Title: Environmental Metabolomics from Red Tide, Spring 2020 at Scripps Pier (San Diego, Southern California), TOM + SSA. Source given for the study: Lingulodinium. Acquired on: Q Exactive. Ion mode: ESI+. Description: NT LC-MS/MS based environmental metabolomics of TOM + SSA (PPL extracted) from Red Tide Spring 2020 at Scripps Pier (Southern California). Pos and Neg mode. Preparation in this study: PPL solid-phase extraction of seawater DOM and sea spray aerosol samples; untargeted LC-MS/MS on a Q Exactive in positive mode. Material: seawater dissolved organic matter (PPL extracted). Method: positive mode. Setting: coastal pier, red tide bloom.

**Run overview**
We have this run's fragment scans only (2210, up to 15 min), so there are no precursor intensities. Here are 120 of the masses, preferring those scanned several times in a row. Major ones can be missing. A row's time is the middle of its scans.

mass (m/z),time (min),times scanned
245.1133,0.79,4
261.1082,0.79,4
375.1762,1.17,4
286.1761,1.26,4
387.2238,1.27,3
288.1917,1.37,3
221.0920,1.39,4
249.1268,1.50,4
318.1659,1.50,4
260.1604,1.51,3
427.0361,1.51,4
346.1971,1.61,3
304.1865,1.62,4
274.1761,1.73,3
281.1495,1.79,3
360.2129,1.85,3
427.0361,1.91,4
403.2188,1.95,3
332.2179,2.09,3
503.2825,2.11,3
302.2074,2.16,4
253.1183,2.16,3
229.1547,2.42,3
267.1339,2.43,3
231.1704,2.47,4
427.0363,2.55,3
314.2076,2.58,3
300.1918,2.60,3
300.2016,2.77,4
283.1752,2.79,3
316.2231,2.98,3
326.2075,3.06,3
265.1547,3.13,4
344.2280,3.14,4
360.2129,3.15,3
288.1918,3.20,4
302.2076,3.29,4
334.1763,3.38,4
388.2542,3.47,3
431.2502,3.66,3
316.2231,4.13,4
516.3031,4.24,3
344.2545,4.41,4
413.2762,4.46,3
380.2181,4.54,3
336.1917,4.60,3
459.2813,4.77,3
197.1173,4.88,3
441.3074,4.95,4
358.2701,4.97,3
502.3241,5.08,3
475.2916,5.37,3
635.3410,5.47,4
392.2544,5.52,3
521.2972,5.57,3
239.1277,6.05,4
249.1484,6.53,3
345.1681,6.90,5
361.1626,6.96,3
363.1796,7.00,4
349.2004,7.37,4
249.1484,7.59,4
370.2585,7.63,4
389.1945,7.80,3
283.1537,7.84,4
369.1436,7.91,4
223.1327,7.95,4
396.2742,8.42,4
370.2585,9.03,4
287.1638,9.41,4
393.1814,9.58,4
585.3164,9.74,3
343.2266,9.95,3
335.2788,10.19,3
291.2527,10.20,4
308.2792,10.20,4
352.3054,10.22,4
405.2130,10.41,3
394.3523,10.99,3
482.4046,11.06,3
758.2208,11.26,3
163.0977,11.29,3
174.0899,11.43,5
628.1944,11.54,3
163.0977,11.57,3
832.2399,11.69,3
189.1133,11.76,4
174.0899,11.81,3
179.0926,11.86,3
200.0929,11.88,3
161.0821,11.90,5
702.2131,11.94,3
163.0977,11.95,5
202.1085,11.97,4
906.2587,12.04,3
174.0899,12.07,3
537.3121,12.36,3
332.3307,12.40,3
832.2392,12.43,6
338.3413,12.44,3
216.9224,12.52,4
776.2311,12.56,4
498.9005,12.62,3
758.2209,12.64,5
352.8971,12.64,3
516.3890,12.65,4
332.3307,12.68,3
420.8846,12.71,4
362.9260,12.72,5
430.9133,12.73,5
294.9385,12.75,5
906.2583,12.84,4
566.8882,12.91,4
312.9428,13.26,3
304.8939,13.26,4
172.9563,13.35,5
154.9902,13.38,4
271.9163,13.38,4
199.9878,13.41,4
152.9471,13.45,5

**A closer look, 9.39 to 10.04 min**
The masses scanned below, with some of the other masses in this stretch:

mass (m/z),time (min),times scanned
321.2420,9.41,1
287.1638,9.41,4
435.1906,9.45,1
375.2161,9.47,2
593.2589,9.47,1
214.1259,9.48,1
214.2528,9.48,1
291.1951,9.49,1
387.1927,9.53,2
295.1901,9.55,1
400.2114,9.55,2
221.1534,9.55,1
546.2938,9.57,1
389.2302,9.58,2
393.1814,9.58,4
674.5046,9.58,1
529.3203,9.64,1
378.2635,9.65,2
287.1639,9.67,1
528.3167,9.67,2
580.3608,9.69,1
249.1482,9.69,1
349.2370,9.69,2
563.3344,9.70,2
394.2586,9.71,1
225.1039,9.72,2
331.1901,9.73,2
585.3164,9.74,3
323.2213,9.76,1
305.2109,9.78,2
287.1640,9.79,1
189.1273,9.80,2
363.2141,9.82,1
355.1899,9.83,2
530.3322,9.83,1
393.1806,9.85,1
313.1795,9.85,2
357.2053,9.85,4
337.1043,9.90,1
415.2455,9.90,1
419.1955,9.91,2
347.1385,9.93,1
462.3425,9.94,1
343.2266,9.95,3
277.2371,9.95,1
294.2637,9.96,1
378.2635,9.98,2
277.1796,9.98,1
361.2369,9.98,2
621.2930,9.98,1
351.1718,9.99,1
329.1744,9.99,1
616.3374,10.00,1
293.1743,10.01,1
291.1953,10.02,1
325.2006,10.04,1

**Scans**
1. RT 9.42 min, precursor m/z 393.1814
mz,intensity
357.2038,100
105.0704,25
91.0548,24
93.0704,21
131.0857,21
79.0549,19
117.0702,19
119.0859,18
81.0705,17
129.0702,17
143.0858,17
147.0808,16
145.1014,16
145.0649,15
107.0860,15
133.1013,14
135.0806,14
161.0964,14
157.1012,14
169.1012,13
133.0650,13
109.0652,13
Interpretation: By mass alone: 169.1012 C13H13+, 157.1012 C12H13+, 145.1014 C11H13+, 143.0858 C11H11+, 135.0806 C9H11O+, 133.1013 C10H13+, 131.0857 C10H11+, 129.0702 C10H9+, 119.0859 C9H11+, 117.0702 C9H9+, 109.0652 C7H9O+, 107.0860 C8H11+, 105.0704 C8H9+, 93.0704 C7H9+, 91.0548 C7H7+, 81.0705 C6H9+, 79.0549 C6H7+. Possible markers: 91.0548 (benzyl or tropylium). No confident formula. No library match.

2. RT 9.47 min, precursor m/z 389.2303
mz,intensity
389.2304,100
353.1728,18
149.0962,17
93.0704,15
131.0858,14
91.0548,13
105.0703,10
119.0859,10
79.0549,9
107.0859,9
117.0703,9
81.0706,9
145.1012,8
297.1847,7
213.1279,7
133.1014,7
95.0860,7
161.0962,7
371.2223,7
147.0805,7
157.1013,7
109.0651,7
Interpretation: Best ion formula, uncertain: C21H34NaO5+. Another ion of the same compound would help confirm this. Confidence 0.69.
Fragment ions:
m/z 79.0549 C6H7+
m/z 81.0706 C6H9+
m/z 91.0548 C7H7+
m/z 93.0704 C7H9+
m/z 95.0860 C7H11+
m/z 105.0703 C8H9+
m/z 107.0859 C8H11+
m/z 109.0651 C7H9O+
m/z 117.0703 C9H9+
m/z 119.0859 C9H11+
m/z 131.0858 C10H11+
m/z 133.1014 C10H13+
m/z 145.1012 C11H13+
m/z 147.0805 C10H11O+
m/z 149.0962 C10H13O+
m/z 157.1013 C12H13+
m/z 161.0962 C11H13O+
m/z 213.1279 C15H17O+
m/z 297.1847 C20H25O2+
m/z 389.2304 C21H34NaO5+ precursor

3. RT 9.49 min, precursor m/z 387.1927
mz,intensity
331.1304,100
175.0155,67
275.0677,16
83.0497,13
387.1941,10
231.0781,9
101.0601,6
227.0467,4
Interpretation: Best ion formula, uncertain: C21H27N2O5+. Confidence 0.75.
Fragment ions:
m/z 83.0497 C5H7O+
m/z 101.0601 C5H9O2+
m/z 275.0677 C13H11N2O5+ (loss of C8H16)
m/z 331.1304 C17H19N2O5+ (loss of C4H8)
m/z 387.1941 C21H27N2O5+ precursor

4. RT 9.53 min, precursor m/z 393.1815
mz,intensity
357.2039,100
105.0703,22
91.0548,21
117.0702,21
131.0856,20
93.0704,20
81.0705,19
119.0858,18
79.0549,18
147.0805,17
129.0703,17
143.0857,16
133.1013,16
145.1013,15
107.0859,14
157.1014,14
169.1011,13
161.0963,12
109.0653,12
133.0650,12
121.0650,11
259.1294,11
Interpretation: Best ion formula, uncertain: C20H31ClNaO4+. A better scan would help confirm this. Confidence 0.65.
Fragment ions:
m/z 79.0549 C6H7+
m/z 81.0705 C6H9+
m/z 91.0548 C7H7+
m/z 93.0704 C7H9+
m/z 105.0703 C8H9+
m/z 107.0859 C8H11+
m/z 109.0653 C7H9O+
m/z 117.0702 C9H9+
m/z 119.0858 C9H11+
m/z 121.0650 C8H9O+
m/z 129.0703 C10H9+
m/z 131.0856 C10H11+
m/z 133.0650 C9H9O+
m/z 133.1013 C10H13+
m/z 143.0857 C11H11+
m/z 145.1013 C11H13+
m/z 147.0805 C10H11O+
m/z 157.1014 C12H13+
m/z 161.0963 C11H13O+
m/z 169.1011 C13H13+
m/z 357.2039 C20H30NaO4+ (loss of HCl)

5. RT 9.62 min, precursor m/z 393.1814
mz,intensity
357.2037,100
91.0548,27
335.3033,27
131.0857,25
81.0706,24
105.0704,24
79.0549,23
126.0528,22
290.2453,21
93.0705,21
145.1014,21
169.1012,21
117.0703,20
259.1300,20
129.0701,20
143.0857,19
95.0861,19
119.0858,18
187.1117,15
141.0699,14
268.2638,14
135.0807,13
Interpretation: By mass alone: 169.1012 C13H13+, 145.1014 C11H13+, 143.0857 C11H11+, 141.0699 C11H9+, 135.0807 C9H11O+, 131.0857 C10H11+, 129.0701 C10H9+, 119.0858 C9H11+, 117.0703 C9H9+, 105.0704 C8H9+, 95.0861 C7H11+, 93.0705 C7H9+, 91.0548 C7H7+, 81.0706 C6H9+, 79.0549 C6H7+. Possible markers: 91.0548 (benzyl or tropylium). No confident formula. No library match.

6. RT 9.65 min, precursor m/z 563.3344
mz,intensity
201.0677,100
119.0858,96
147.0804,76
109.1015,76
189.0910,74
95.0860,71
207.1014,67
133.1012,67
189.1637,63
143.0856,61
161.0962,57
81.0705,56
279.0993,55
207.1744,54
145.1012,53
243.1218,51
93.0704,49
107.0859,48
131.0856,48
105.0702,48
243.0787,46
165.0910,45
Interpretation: By mass alone: 145.1012 C11H13+, 143.0856 C11H11+, 133.1012 C10H13+, 131.0856 C10H11+, 119.0858 C9H11+, 109.1015 C8H13+, 107.0859 C8H11+, 105.0702 C8H9+, 95.0860 C7H11+, 93.0704 C7H9+, 81.0705 C6H9+. Formula candidates: C33H48NaO6+, score 0.11. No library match.

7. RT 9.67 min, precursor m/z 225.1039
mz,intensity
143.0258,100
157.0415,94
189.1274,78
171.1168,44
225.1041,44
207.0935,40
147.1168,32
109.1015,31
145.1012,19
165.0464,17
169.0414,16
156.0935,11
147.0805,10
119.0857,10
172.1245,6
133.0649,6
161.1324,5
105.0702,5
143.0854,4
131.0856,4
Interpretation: C13H18ClO+; most likely C13H17ClO as [M+H]+. No structure assigned. Confidence 0.78.
Fragment ions:
m/z 105.0702 C8H9+ (loss of C5H9ClO)
m/z 109.1015 C8H13+ (loss of C5H5ClO)
m/z 119.0857 C9H11+ (loss of C4H7ClO)
m/z 133.0649 C9H9O+ (loss of C4H9Cl)
m/z 143.0258 C7H8ClO+ (loss of C6H10)
m/z 145.1012 C11H13+ (loss of C2H5ClO)
m/z 147.0805 C10H11O+ (loss of C3H7Cl)
m/z 147.1168 C11H15+ (loss of C2H3ClO)
m/z 157.0415 C8H10ClO+ (loss of C5H8)
m/z 161.1324 C12H17+ (loss of CHClO)
m/z 165.0464 C10H10Cl+ (loss of C3H8O)
m/z 169.0414 C9H10ClO+ (loss of C4H8)
m/z 171.1168 C13H15+
m/z 189.1274 C13H17O+ (loss of HCl)
m/z 207.0935 C13H16Cl+ (loss of H2O)
m/z 225.1041 C13H18ClO+ precursor

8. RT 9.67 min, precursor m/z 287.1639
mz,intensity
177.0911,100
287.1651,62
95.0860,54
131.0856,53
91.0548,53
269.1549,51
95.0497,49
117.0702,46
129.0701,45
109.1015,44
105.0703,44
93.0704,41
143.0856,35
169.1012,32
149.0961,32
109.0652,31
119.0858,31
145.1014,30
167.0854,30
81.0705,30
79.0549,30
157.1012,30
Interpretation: The ion is C18H23O3+. Confidence 1.00.
Fragment ions:
m/z 79.0549 C6H7+
m/z 81.0705 C6H9+
m/z 91.0548 C7H7+ (loss of C11H16O3)
m/z 93.0704 C7H9+ (loss of C11H14O3)
m/z 95.0497 C6H7O+ (loss of C12H16O2)
m/z 95.0860 C7H11+ (loss of C11H12O3)
m/z 105.0703 C8H9+ (loss of C10H14O3)
m/z 109.0652 C7H9O+ (loss of C11H14O2)
m/z 109.1015 C8H13+ (loss of C10H10O3)
m/z 117.0702 C9H9+ (loss of C9H14O3)
m/z 119.0858 C9H11+ (loss of C9H12O3)
m/z 129.0701 C10H9+ (loss of C8H14O3)
m/z 131.0856 C10H11+ (loss of C8H12O3)
m/z 143.0856 C11H11+ (loss of C7H12O3)
m/z 145.1014 C11H13+ (loss of C7H10O3)
m/z 149.0961 C10H13O+ (loss of C8H10O2)
m/z 157.1012 C12H13+ (loss of C6H10O3)
m/z 167.0854 C13H11+ (loss of C5H12O3)
m/z 169.1012 C13H13+ (loss of C5H10O3)
m/z 177.0911 C11H13O2+ (loss of C7H10O)
m/z 269.1549 C18H21O2+ (loss of H2O)
m/z 287.1651 C18H23O3+ precursor

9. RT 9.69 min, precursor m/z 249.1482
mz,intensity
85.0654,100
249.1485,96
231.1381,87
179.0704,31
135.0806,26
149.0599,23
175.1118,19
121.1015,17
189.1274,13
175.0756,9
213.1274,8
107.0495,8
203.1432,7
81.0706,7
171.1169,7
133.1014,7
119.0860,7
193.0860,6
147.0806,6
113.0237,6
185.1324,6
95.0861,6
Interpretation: C15H21O3+; most likely C15H20O3 as [M+H]+. No structure assigned. Confidence 0.90.
Fragment ions:
m/z 81.0706 C6H9+ (loss of C9H12O3)
m/z 85.0654 C5H9O+ (loss of C10H12O2)
m/z 95.0861 C7H11+ (loss of C8H10O3)
m/z 107.0495 C7H7O+ (loss of C8H14O2)
m/z 113.0237 C5H5O3+ (loss of C10H16)
m/z 119.0860 C9H11+ (loss of C6H10O3)
m/z 121.1015 C9H13+ (loss of C6H8O3)
m/z 133.1014 C10H13+ (loss of C5H8O3)
m/z 135.0806 C9H11O+ (loss of C6H10O2)
m/z 147.0806 C10H11O+ (loss of C5H10O2)
m/z 149.0599 C9H9O2+ (loss of C6H12O)
m/z 171.1169 C13H15+ (loss of C2H6O3)
m/z 175.0756 C11H11O2+ (loss of C4H10O)
m/z 175.1118 C12H15O+ (loss of C3H6O2)
m/z 179.0704 C10H11O3+ (loss of C5H10)
m/z 185.1324 C14H17+ (loss of CH2O2 + H2O)
m/z 189.1274 C13H17O+ (loss of C2H4O2)
m/z 193.0860 C11H13O3+ (loss of C4H8)
m/z 203.1432 C14H19O+ (loss of CH2O2)
m/z 213.1274 C15H17O+ (loss of 2 H2O)
m/z 231.1381 C15H19O2+ (loss of H2O)
m/z 249.1485 C15H21O3+ precursor

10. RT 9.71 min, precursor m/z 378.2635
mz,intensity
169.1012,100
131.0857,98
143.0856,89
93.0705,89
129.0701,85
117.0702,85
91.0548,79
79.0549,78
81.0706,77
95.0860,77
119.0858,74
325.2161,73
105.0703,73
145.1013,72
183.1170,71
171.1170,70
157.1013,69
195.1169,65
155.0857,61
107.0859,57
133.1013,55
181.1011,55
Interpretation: C22H36NO4+; most likely C22H32O4 as [M+NH4]+. No structure assigned. Confidence 0.95.
Structure candidates for C22H32O4 [M+NH4]+, most likely first:
Iloprost, CC#CCC(C)C(O)C=CC1C(O)CC2CC(=CCCCC(=O)O)CC21 (0.47)
something else (0.53)
Fragment ions:
m/z 79.0549 C6H7+
m/z 81.0706 C6H9+
m/z 91.0548 C7H7+
m/z 93.0705 C7H9+
m/z 95.0860 C7H11+
m/z 105.0703 C8H9+
m/z 107.0859 C8H11+
m/z 117.0702 C9H9+
m/z 119.0858 C9H11+
m/z 129.0701 C10H9+
m/z 131.0857 C10H11+
m/z 133.1013 C10H13+
m/z 143.0856 C11H11+
m/z 145.1013 C11H13+
m/z 155.0857 C12H11+
m/z 157.1013 C12H13+
m/z 169.1012 C13H13+
m/z 171.1170 C13H15+
m/z 181.1011 C14H13+
m/z 183.1170 C14H15+
m/z 195.1169 C15H15+
m/z 325.2161 C22H29O2+ (loss of 2 H2O + NH3)

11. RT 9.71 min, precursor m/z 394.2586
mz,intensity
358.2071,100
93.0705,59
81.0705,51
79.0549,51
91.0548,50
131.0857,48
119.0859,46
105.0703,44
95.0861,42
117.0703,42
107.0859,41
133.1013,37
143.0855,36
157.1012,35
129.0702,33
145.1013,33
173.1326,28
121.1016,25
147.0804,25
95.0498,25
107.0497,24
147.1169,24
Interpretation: C22H36NO5+; most likely C22H32O5 as [M+NH4]+. No structure assigned. Confidence 0.93.
Fragment ions:
m/z 79.0549 C6H7+
m/z 81.0705 C6H9+
m/z 91.0548 C7H7+
m/z 93.0705 C7H9+
m/z 95.0498 C6H7O+
m/z 95.0861 C7H11+
m/z 105.0703 C8H9+
m/z 107.0497 C7H7O+
m/z 107.0859 C8H11+
m/z 117.0703 C9H9+
m/z 119.0859 C9H11+
m/z 121.1016 C9H13+
m/z 129.0702 C10H9+
m/z 131.0857 C10H11+
m/z 133.1013 C10H13+
m/z 143.0855 C11H11+
m/z 145.1013 C11H13+
m/z 147.0804 C10H11O+
m/z 147.1169 C11H15+
m/z 157.1012 C12H13+
m/z 173.1326 C13H17+

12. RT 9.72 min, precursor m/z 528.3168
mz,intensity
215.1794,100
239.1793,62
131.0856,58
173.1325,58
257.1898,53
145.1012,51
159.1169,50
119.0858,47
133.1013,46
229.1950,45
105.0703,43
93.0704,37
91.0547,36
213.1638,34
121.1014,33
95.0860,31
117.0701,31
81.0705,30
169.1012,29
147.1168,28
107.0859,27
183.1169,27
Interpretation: Best ion formula, uncertain: C27H46NO9+. Confidence 0.60.
Fragment ions:
m/z 81.0705 C6H9+
m/z 91.0547 C7H7+
m/z 93.0704 C7H9+
m/z 95.0860 C7H11+
m/z 105.0703 C8H9+
m/z 107.0859 C8H11+
m/z 117.0701 C9H9+
m/z 119.0858 C9H11+
m/z 121.1014 C9H13+
m/z 131.0856 C10H11+
m/z 133.1013 C10H13+
m/z 145.1012 C11H13+
m/z 147.1168 C11H15+
m/z 159.1169 C12H15+
m/z 169.1012 C13H13+
m/z 173.1325 C13H17+
m/z 183.1169 C14H15+
m/z 213.1638 C16H21+
m/z 215.1794 C16H23+
m/z 229.1950 C17H25+
m/z 239.1793 C18H23+
m/z 257.1898 C18H25O+

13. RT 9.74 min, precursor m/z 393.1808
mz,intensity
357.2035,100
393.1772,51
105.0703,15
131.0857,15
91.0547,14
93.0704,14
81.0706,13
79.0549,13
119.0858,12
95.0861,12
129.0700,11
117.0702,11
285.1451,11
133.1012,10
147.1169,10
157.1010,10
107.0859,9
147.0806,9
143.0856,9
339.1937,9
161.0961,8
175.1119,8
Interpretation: By mass alone: 157.1010 C12H13+, 147.1169 C11H15+, 143.0856 C11H11+, 133.1012 C10H13+, 131.0857 C10H11+, 129.0700 C10H9+, 119.0858 C9H11+, 117.0702 C9H9+, 107.0859 C8H11+, 105.0703 C8H9+, 95.0861 C7H11+, 93.0704 C7H9+, 91.0547 C7H7+, 81.0706 C6H9+, 79.0549 C6H7+. No confident formula. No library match.

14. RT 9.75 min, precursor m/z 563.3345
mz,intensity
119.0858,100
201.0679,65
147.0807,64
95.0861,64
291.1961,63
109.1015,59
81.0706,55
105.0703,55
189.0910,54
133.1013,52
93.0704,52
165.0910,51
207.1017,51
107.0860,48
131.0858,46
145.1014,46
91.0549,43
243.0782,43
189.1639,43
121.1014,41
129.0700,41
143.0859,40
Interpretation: By mass alone: 145.1014 C11H13+, 143.0859 C11H11+, 133.1013 C10H13+, 131.0858 C10H11+, 129.0700 C10H9+, 121.1014 C9H13+, 119.0858 C9H11+, 109.1015 C8H13+, 107.0860 C8H11+, 105.0703 C8H9+, 95.0861 C7H11+, 93.0704 C7H9+, 91.0549 C7H7+, 81.0706 C6H9+. Possible markers: 91.0549 (benzyl or tropylium). Formula candidates: C28H52O9P+, score 0.33. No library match.

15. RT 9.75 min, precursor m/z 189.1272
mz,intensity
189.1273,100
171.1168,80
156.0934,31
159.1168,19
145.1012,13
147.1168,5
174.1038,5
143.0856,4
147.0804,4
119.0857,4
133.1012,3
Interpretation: The ion is C13H17O+. Confidence 1.00.
Fragment ions:
m/z 119.0857 C9H11+ (loss of C4H6O)
m/z 143.0856 C11H11+ (loss of C2H6O)
m/z 145.1012 C11H13+ (loss of C2H4O)
m/z 147.0804 C10H11O+ (loss of C3H6)
m/z 147.1168 C11H15+ (loss of C2H2O)
m/z 156.0934 C12H12+•
m/z 159.1168 C12H15+ (loss of CH2O)
m/z 171.1168 C13H15+ (loss of H2O)
m/z 189.1273 C13H17O+ precursor

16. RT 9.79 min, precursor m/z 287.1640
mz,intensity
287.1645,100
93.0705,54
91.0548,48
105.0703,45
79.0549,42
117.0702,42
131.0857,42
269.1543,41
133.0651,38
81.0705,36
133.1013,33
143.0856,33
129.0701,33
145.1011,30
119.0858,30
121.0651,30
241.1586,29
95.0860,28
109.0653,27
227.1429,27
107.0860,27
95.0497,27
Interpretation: The ion is C18H23O3+. Confidence 1.00.
Fragment ions:
m/z 79.0549 C6H7+
m/z 81.0705 C6H9+
m/z 91.0548 C7H7+ (loss of C11H16O3)
m/z 93.0705 C7H9+ (loss of C11H14O3)
m/z 95.0497 C6H7O+ (loss of C12H16O2)
m/z 95.0860 C7H11+ (loss of C11H12O3)
m/z 105.0703 C8H9+ (loss of C10H14O3)
m/z 107.0860 C8H11+ (loss of C10H12O3)
m/z 109.0653 C7H9O+ (loss of C11H14O2)
m/z 117.0702 C9H9+ (loss of C9H14O3)
m/z 119.0858 C9H11+ (loss of C9H12O3)
m/z 121.0651 C8H9O+ (loss of C10H14O2)
m/z 129.0701 C10H9+ (loss of C8H14O3)
m/z 131.0857 C10H11+ (loss of C8H12O3)
m/z 133.0651 C9H9O+ (loss of C9H14O2)
m/z 133.1013 C10H13+ (loss of C8H10O3)
m/z 143.0856 C11H11+ (loss of C7H12O3)
m/z 145.1011 C11H13+ (loss of C7H10O3)
m/z 227.1429 C16H19O+ (loss of C2H4O2)
m/z 241.1586 C17H21O+ (loss of CH2O2)
m/z 269.1543 C18H21O2+ (loss of H2O)
m/z 287.1645 C18H23O3+ precursor

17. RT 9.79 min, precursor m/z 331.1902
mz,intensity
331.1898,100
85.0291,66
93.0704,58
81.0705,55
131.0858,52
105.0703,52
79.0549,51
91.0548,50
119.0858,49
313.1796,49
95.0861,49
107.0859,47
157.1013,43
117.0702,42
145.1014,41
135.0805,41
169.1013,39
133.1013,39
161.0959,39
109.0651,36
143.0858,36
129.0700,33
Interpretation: Level 3: related to the [M+H]+ ion of 9-hydroxy-1,4a-dimethyl-7-propan-2-yl-2,3,4,9,10,10a-hexahydrophenanthrene-1-carboxylic acid, CC(C)c1ccc2c(c1)C(O)CC1C(C)(C(=O)O)CCCC21C, with +O -H2 (+13.9793 Da). Formula C20H26O4, [M+H]+. The formula is firmer than the structure.
Fragment ions:
m/z 79.0549 C6H7+
m/z 81.0705 C6H9+
m/z 91.0548 C7H7+
m/z 93.0704 C7H9+
m/z 95.0861 C7H11+
m/z 105.0703 C8H9+
m/z 107.0859 C8H11+
m/z 109.0651 C7H9O+
m/z 117.0702 C9H9+
m/z 119.0858 C9H11+
m/z 129.0700 C10H9+
m/z 131.0858 C10H11+
m/z 133.1013 C10H13+ (loss of C10H14O4)
m/z 135.0805 C9H11O+ (loss of C11H16O3)
m/z 143.0858 C11H11+ (loss of C9H16O4)
m/z 145.1014 C11H13+ (loss of C9H14O4)
m/z 157.1013 C12H13+ (loss of C8H14O4)
m/z 161.0959 C11H13O+ (loss of C9H14O3)
m/z 169.1013 C13H13+ (loss of C7H14O4)
m/z 331.1898 C20H27O4+ precursor

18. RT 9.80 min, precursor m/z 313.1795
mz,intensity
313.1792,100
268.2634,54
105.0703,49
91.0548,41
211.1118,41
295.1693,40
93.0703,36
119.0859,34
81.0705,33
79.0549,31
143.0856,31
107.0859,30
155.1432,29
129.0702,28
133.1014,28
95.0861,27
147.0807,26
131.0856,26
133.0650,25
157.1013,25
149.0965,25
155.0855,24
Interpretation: The ion is C20H25O3+. Confidence 1.00.
Fragment ions:
m/z 79.0549 C6H7+
m/z 81.0705 C6H9+
m/z 91.0548 C7H7+
m/z 93.0703 C7H9+
m/z 95.0861 C7H11+
m/z 105.0703 C8H9+
m/z 107.0859 C8H11+
m/z 119.0859 C9H11+ (loss of C11H14O3)
m/z 129.0702 C10H9+ (loss of C10H16O3)
m/z 131.0856 C10H11+ (loss of C10H14O3)
m/z 133.0650 C9H9O+ (loss of C11H16O2)
m/z 133.1014 C10H13+ (loss of C10H12O3)
m/z 143.0856 C11H11+ (loss of C9H14O3)
m/z 147.0807 C10H11O+ (loss of C10H14O2)
m/z 149.0965 C10H13O+ (loss of C10H12O2)
m/z 155.0855 C12H11+ (loss of C8H14O3)
m/z 155.1432 C10H19O+ (loss of C10H6O2)
m/z 157.1013 C12H13+ (loss of C8H12O3)
m/z 211.1118 C15H15O+ (loss of C5H10O2)
m/z 295.1693 C20H23O2+ (loss of H2O)
m/z 313.1792 C20H25O3+ precursor

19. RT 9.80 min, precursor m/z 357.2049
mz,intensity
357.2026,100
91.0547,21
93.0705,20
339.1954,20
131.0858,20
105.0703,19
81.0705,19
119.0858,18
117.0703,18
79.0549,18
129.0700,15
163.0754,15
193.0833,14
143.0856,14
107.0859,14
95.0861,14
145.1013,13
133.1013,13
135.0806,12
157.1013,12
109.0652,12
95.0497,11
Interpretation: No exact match. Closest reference: Gestoden, C#CC1(O)C=CC2C3CC=C4CC(=O)CCC4C3CCC21CC ([M+H]+ 311.2006), shifted by +46.0055 (+CH2O2). So [M+H]+ of C22H28O4. The formula is firmer than the structure.
Fragment ions:
m/z 79.0549 C6H7+
m/z 81.0705 C6H9+
m/z 91.0547 C7H7+
m/z 93.0705 C7H9+
m/z 95.0861 C7H11+
m/z 105.0703 C8H9+
m/z 107.0859 C8H11+
m/z 109.0652 C7H9O+
m/z 117.0703 C9H9+
m/z 119.0858 C9H11+
m/z 129.0700 C10H9+
m/z 131.0858 C10H11+
m/z 133.1013 C10H13+
m/z 135.0806 C9H11O+
m/z 143.0856 C11H11+
m/z 145.1013 C11H13+
m/z 157.1013 C12H13+
m/z 163.0754 C10H11O2+ (loss of C12H18O2)
m/z 339.1954 C22H27O3+ (loss of H2O)
m/z 357.2026 C22H29O4+ precursor

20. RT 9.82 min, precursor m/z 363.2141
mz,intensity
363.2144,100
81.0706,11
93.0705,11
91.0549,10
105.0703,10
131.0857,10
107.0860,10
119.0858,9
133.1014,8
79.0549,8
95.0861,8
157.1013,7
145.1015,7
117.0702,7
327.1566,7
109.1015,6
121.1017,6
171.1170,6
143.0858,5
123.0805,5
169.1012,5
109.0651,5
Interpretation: By mass alone: 171.1170 C13H15+, 169.1012 C13H13+, 157.1013 C12H13+, 145.1015 C11H13+, 143.0858 C11H11+, 133.1014 C10H13+, 131.0857 C10H11+, 121.1017 C9H13+, 119.0858 C9H11+, 117.0702 C9H9+, 109.1015 C8H13+, 109.0651 C7H9O+, 107.0860 C8H11+, 105.0703 C8H9+, 95.0861 C7H11+, 93.0705 C7H9+, 91.0549 C7H7+, 81.0706 C6H9+, 79.0549 C6H7+. Possible markers: 91.0549 (benzyl or tropylium). Formula candidates: C19H32NaO5+, score 0.09. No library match.

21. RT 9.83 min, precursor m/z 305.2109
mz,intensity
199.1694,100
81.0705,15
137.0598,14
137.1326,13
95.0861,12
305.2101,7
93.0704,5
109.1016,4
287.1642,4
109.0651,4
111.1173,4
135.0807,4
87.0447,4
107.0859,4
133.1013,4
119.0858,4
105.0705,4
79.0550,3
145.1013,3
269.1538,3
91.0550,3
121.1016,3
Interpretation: The ion is C19H29O3+. Confidence 0.97.
Fragment ions:
m/z 81.0705 C6H9+
m/z 93.0704 C7H9+
m/z 95.0861 C7H11+
m/z 109.0651 C7H9O+ (loss of C12H20O2)
m/z 109.1016 C8H13+ (loss of C11H16O3)
m/z 137.0598 C8H9O2+ (loss of C11H20O)
m/z 137.1326 C10H17+ (loss of C9H12O3)
m/z 199.1694 C12H23O2+ (loss of C7H6O)
m/z 305.2101 C19H29O3+ precursor

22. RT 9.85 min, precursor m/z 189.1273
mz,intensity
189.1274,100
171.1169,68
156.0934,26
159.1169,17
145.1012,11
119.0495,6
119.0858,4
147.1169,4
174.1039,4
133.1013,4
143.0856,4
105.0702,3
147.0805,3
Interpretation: The ion is C13H17O+. Confidence 1.00.
Fragment ions:
m/z 105.0702 C8H9+ (loss of C5H8O)
m/z 119.0495 C8H7O+ (loss of C5H10)
m/z 119.0858 C9H11+ (loss of C4H6O)
m/z 133.1013 C10H13+ (loss of C3H4O)
m/z 143.0856 C11H11+ (loss of C2H6O)
m/z 145.1012 C11H13+ (loss of C2H4O)
m/z 147.0805 C10H11O+ (loss of C3H6)
m/z 147.1169 C11H15+ (loss of C2H2O)
m/z 156.0934 C12H12+•
m/z 159.1169 C12H15+ (loss of CH2O)
m/z 171.1169 C13H15+ (loss of H2O)
m/z 189.1274 C13H17O+ precursor

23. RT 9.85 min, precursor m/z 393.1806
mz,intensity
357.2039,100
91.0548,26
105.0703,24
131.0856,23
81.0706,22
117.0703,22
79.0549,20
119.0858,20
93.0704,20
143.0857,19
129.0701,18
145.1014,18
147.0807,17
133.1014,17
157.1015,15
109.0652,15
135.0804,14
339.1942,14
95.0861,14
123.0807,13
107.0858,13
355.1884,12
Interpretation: Best ion formula, uncertain: C20H31ClNaO4+. A better scan would help confirm this. Confidence 0.66.
Fragment ions:
m/z 79.0549 C6H7+
m/z 81.0706 C6H9+
m/z 91.0548 C7H7+
m/z 93.0704 C7H9+
m/z 95.0861 C7H11+
m/z 105.0703 C8H9+
m/z 107.0858 C8H11+
m/z 109.0652 C7H9O+
m/z 117.0703 C9H9+
m/z 119.0858 C9H11+
m/z 123.0807 C8H11O+
m/z 129.0701 C10H9+
m/z 131.0856 C10H11+
m/z 133.1014 C10H13+
m/z 135.0804 C9H11O+
m/z 143.0857 C11H11+
m/z 145.1014 C11H13+
m/z 147.0807 C10H11O+
m/z 157.1015 C12H13+
m/z 357.2039 C20H30NaO4+ (loss of HCl)

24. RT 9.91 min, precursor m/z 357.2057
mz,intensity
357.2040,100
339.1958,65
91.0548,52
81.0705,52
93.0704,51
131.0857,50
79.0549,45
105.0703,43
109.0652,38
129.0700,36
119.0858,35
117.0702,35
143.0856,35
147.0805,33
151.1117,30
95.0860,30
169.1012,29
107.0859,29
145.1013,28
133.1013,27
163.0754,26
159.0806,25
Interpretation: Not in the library, but it fragments like Gestoden (C#CC1(O)C=CC2C3CC=C4CC(=O)CCC4C3CCC21CC) offset by +46.0055 = +CH2O2. That gives C22H28O4 ([M+H]+). The scaffold is a hypothesis.
Fragment ions:
m/z 79.0549 C6H7+
m/z 81.0705 C6H9+
m/z 91.0548 C7H7+
m/z 93.0704 C7H9+
m/z 95.0860 C7H11+
m/z 105.0703 C8H9+
m/z 107.0859 C8H11+
m/z 109.0652 C7H9O+
m/z 117.0702 C9H9+
m/z 119.0858 C9H11+
m/z 129.0700 C10H9+
m/z 131.0857 C10H11+
m/z 133.1013 C10H13+
m/z 143.0856 C11H11+
m/z 145.1013 C11H13+
m/z 147.0805 C10H11O+
m/z 159.0806 C11H11O+ (loss of C11H18O3)
m/z 163.0754 C10H11O2+ (loss of C12H18O2)
m/z 169.1012 C13H13+ (loss of C9H16O4)
m/z 339.1958 C22H27O3+ (loss of H2O)
m/z 357.2040 C22H29O4+ precursor

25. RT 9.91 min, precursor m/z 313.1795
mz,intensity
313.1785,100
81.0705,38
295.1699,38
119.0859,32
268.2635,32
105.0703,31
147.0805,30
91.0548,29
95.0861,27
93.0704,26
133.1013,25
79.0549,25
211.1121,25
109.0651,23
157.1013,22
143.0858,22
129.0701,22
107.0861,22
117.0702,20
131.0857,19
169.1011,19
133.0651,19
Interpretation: The ion is C20H25O3+. Confidence 1.00.
Fragment ions:
m/z 79.0549 C6H7+
m/z 81.0705 C6H9+
m/z 91.0548 C7H7+
m/z 93.0704 C7H9+
m/z 95.0861 C7H11+
m/z 105.0703 C8H9+
m/z 107.0861 C8H11+
m/z 109.0651 C7H9O+
m/z 117.0702 C9H9+ (loss of C11H16O3)
m/z 119.0859 C9H11+ (loss of C11H14O3)
m/z 129.0701 C10H9+ (loss of C10H16O3)
m/z 131.0857 C10H11+ (loss of C10H14O3)
m/z 133.0651 C9H9O+ (loss of C11H16O2)
m/z 133.1013 C10H13+ (loss of C10H12O3)
m/z 143.0858 C11H11+ (loss of C9H14O3)
m/z 147.0805 C10H11O+ (loss of C10H14O2)
m/z 157.1013 C12H13+ (loss of C8H12O3)
m/z 169.1011 C13H13+ (loss of C7H12O3)
m/z 211.1121 C15H15O+ (loss of C5H10O2)
m/z 295.1699 C20H23O2+ (loss of H2O)
m/z 313.1785 C20H25O3+ precursor

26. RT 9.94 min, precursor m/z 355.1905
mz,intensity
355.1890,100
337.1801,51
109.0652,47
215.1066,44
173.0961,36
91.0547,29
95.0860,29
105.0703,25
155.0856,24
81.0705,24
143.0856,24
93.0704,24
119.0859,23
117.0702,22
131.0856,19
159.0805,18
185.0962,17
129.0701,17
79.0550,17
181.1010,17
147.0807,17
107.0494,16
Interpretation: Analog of Gestoden (C#CC1(O)C=CC2C3CC=C4CC(=O)CCC4C3CCC21CC); mass difference +43.9898, +CO2. Formula C22H26O4, [M+H]+. The formula is firmer than the structure.
Fragment ions:
m/z 79.0550 C6H7+
m/z 81.0705 C6H9+
m/z 91.0547 C7H7+
m/z 93.0704 C7H9+
m/z 95.0860 C7H11+
m/z 105.0703 C8H9+
m/z 107.0494 C7H7O+
m/z 109.0652 C7H9O+
m/z 117.0702 C9H9+
m/z 119.0859 C9H11+
m/z 129.0701 C10H9+
m/z 131.0856 C10H11+
m/z 143.0856 C11H11+
m/z 147.0807 C10H11O+
m/z 155.0856 C12H11+
m/z 159.0805 C11H11O+ (loss of C11H16O3)
m/z 181.1010 C14H13+ (loss of C8H14O4)
m/z 215.1066 C14H15O2+ (loss of C8H12O2)
m/z 337.1801 C22H25O3+ (loss of H2O)
m/z 355.1890 C22H27O4+ precursor

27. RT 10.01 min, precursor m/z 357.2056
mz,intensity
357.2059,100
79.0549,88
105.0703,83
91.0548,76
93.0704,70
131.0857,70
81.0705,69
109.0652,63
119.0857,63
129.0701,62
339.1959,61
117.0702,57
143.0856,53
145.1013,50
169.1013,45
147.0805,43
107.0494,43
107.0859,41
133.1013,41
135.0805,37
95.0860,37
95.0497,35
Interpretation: The ion is C22H29O4+. Confidence 1.00.
Fragment ions:
m/z 79.0549 C6H7+
m/z 81.0705 C6H9+
m/z 91.0548 C7H7+
m/z 93.0704 C7H9+
m/z 95.0497 C6H7O+
m/z 95.0860 C7H11+
m/z 105.0703 C8H9+
m/z 107.0494 C7H7O+
m/z 107.0859 C8H11+
m/z 109.0652 C7H9O+
m/z 117.0702 C9H9+
m/z 119.0857 C9H11+
m/z 129.0701 C10H9+
m/z 131.0857 C10H11+
m/z 133.1013 C10H13+
m/z 135.0805 C9H11O+
m/z 143.0856 C11H11+
m/z 145.1013 C11H13+
m/z 147.0805 C10H11O+
m/z 169.1013 C13H13+ (loss of C9H16O4)
m/z 339.1959 C22H27O3+ (loss of H2O)
m/z 357.2059 C22H29O4+ precursor

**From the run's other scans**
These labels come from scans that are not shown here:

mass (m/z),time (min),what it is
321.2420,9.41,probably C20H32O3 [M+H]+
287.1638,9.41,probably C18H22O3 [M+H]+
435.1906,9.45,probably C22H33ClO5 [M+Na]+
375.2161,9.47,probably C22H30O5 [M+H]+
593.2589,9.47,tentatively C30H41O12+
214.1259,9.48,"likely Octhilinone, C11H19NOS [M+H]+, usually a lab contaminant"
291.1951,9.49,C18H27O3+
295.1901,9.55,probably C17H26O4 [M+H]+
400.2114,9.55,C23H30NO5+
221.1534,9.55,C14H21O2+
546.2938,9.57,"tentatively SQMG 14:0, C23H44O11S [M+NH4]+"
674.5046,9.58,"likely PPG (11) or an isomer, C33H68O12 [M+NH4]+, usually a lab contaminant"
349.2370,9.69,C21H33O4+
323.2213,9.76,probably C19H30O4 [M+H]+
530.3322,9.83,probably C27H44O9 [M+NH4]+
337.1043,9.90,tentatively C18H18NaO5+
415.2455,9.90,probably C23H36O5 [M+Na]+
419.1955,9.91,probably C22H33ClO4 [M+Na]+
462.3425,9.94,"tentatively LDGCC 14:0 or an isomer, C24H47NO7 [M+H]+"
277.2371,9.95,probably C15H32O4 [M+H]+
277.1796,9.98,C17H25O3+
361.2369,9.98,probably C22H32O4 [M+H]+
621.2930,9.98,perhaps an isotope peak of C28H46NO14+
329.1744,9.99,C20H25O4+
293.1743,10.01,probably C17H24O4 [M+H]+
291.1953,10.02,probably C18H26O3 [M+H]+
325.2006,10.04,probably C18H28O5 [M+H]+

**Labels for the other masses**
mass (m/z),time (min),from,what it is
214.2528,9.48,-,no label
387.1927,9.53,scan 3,tentatively C21H27N2O5+
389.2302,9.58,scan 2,tentatively C21H34NaO5+
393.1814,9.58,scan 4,tentatively C20H31ClNaO4+
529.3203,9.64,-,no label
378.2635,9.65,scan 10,probably C22H32O4 [M+NH4]+
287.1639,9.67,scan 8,C18H23O3+
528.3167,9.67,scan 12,tentatively C27H46NO9+
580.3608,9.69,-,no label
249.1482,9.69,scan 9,probably C15H20O3 [M+H]+
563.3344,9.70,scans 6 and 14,no label
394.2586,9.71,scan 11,probably C22H32O5 [M+NH4]+
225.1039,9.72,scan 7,probably C13H17ClO [M+H]+
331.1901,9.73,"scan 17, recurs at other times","probably C20H26O4 [M+H]+ (perhaps background, or a peak's tail)"
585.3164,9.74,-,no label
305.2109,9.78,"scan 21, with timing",probably [M+H-H2O]+ of the molecule that gives 323.2213 (C19H30O4)
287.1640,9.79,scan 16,C18H23O3+
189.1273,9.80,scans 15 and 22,C13H17O+
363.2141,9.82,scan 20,no label
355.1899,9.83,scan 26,probably C22H26O4 [M+H]+
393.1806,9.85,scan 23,tentatively C20H31ClNaO4+
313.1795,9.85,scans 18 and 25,C20H25O3+
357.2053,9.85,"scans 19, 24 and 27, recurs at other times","probably C22H28O4 [M+H]+ (perhaps background, or a peak's tail)"
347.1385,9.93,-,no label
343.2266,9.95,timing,probably [M+H-H2O]+ of the molecule that gives 361.2369 (C22H32O4)
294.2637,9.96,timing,probably [M+NH4]+ of the molecule that gives 277.2371 (C15H32O4)
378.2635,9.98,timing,probably [M+NH4]+ of the molecule that gives 361.2369 (C22H32O4)
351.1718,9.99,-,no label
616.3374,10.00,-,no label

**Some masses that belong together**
- At 9.76 min, 2 masses probably come from one molecule, C19H30O4: 323.2213 [M+H]+ and 305.2109 [M+H-H2O]+.
- At 9.95 min, 2 masses probably come from one molecule, C15H32O4: 277.2371 [M+H]+ and 294.2637 [M+NH4]+.
- At 9.98 min, 3 masses probably come from one molecule, C22H32O4: 361.2369 [M+H]+, 378.2635 [M+NH4]+ and 343.2266 [M+H-H2O]+.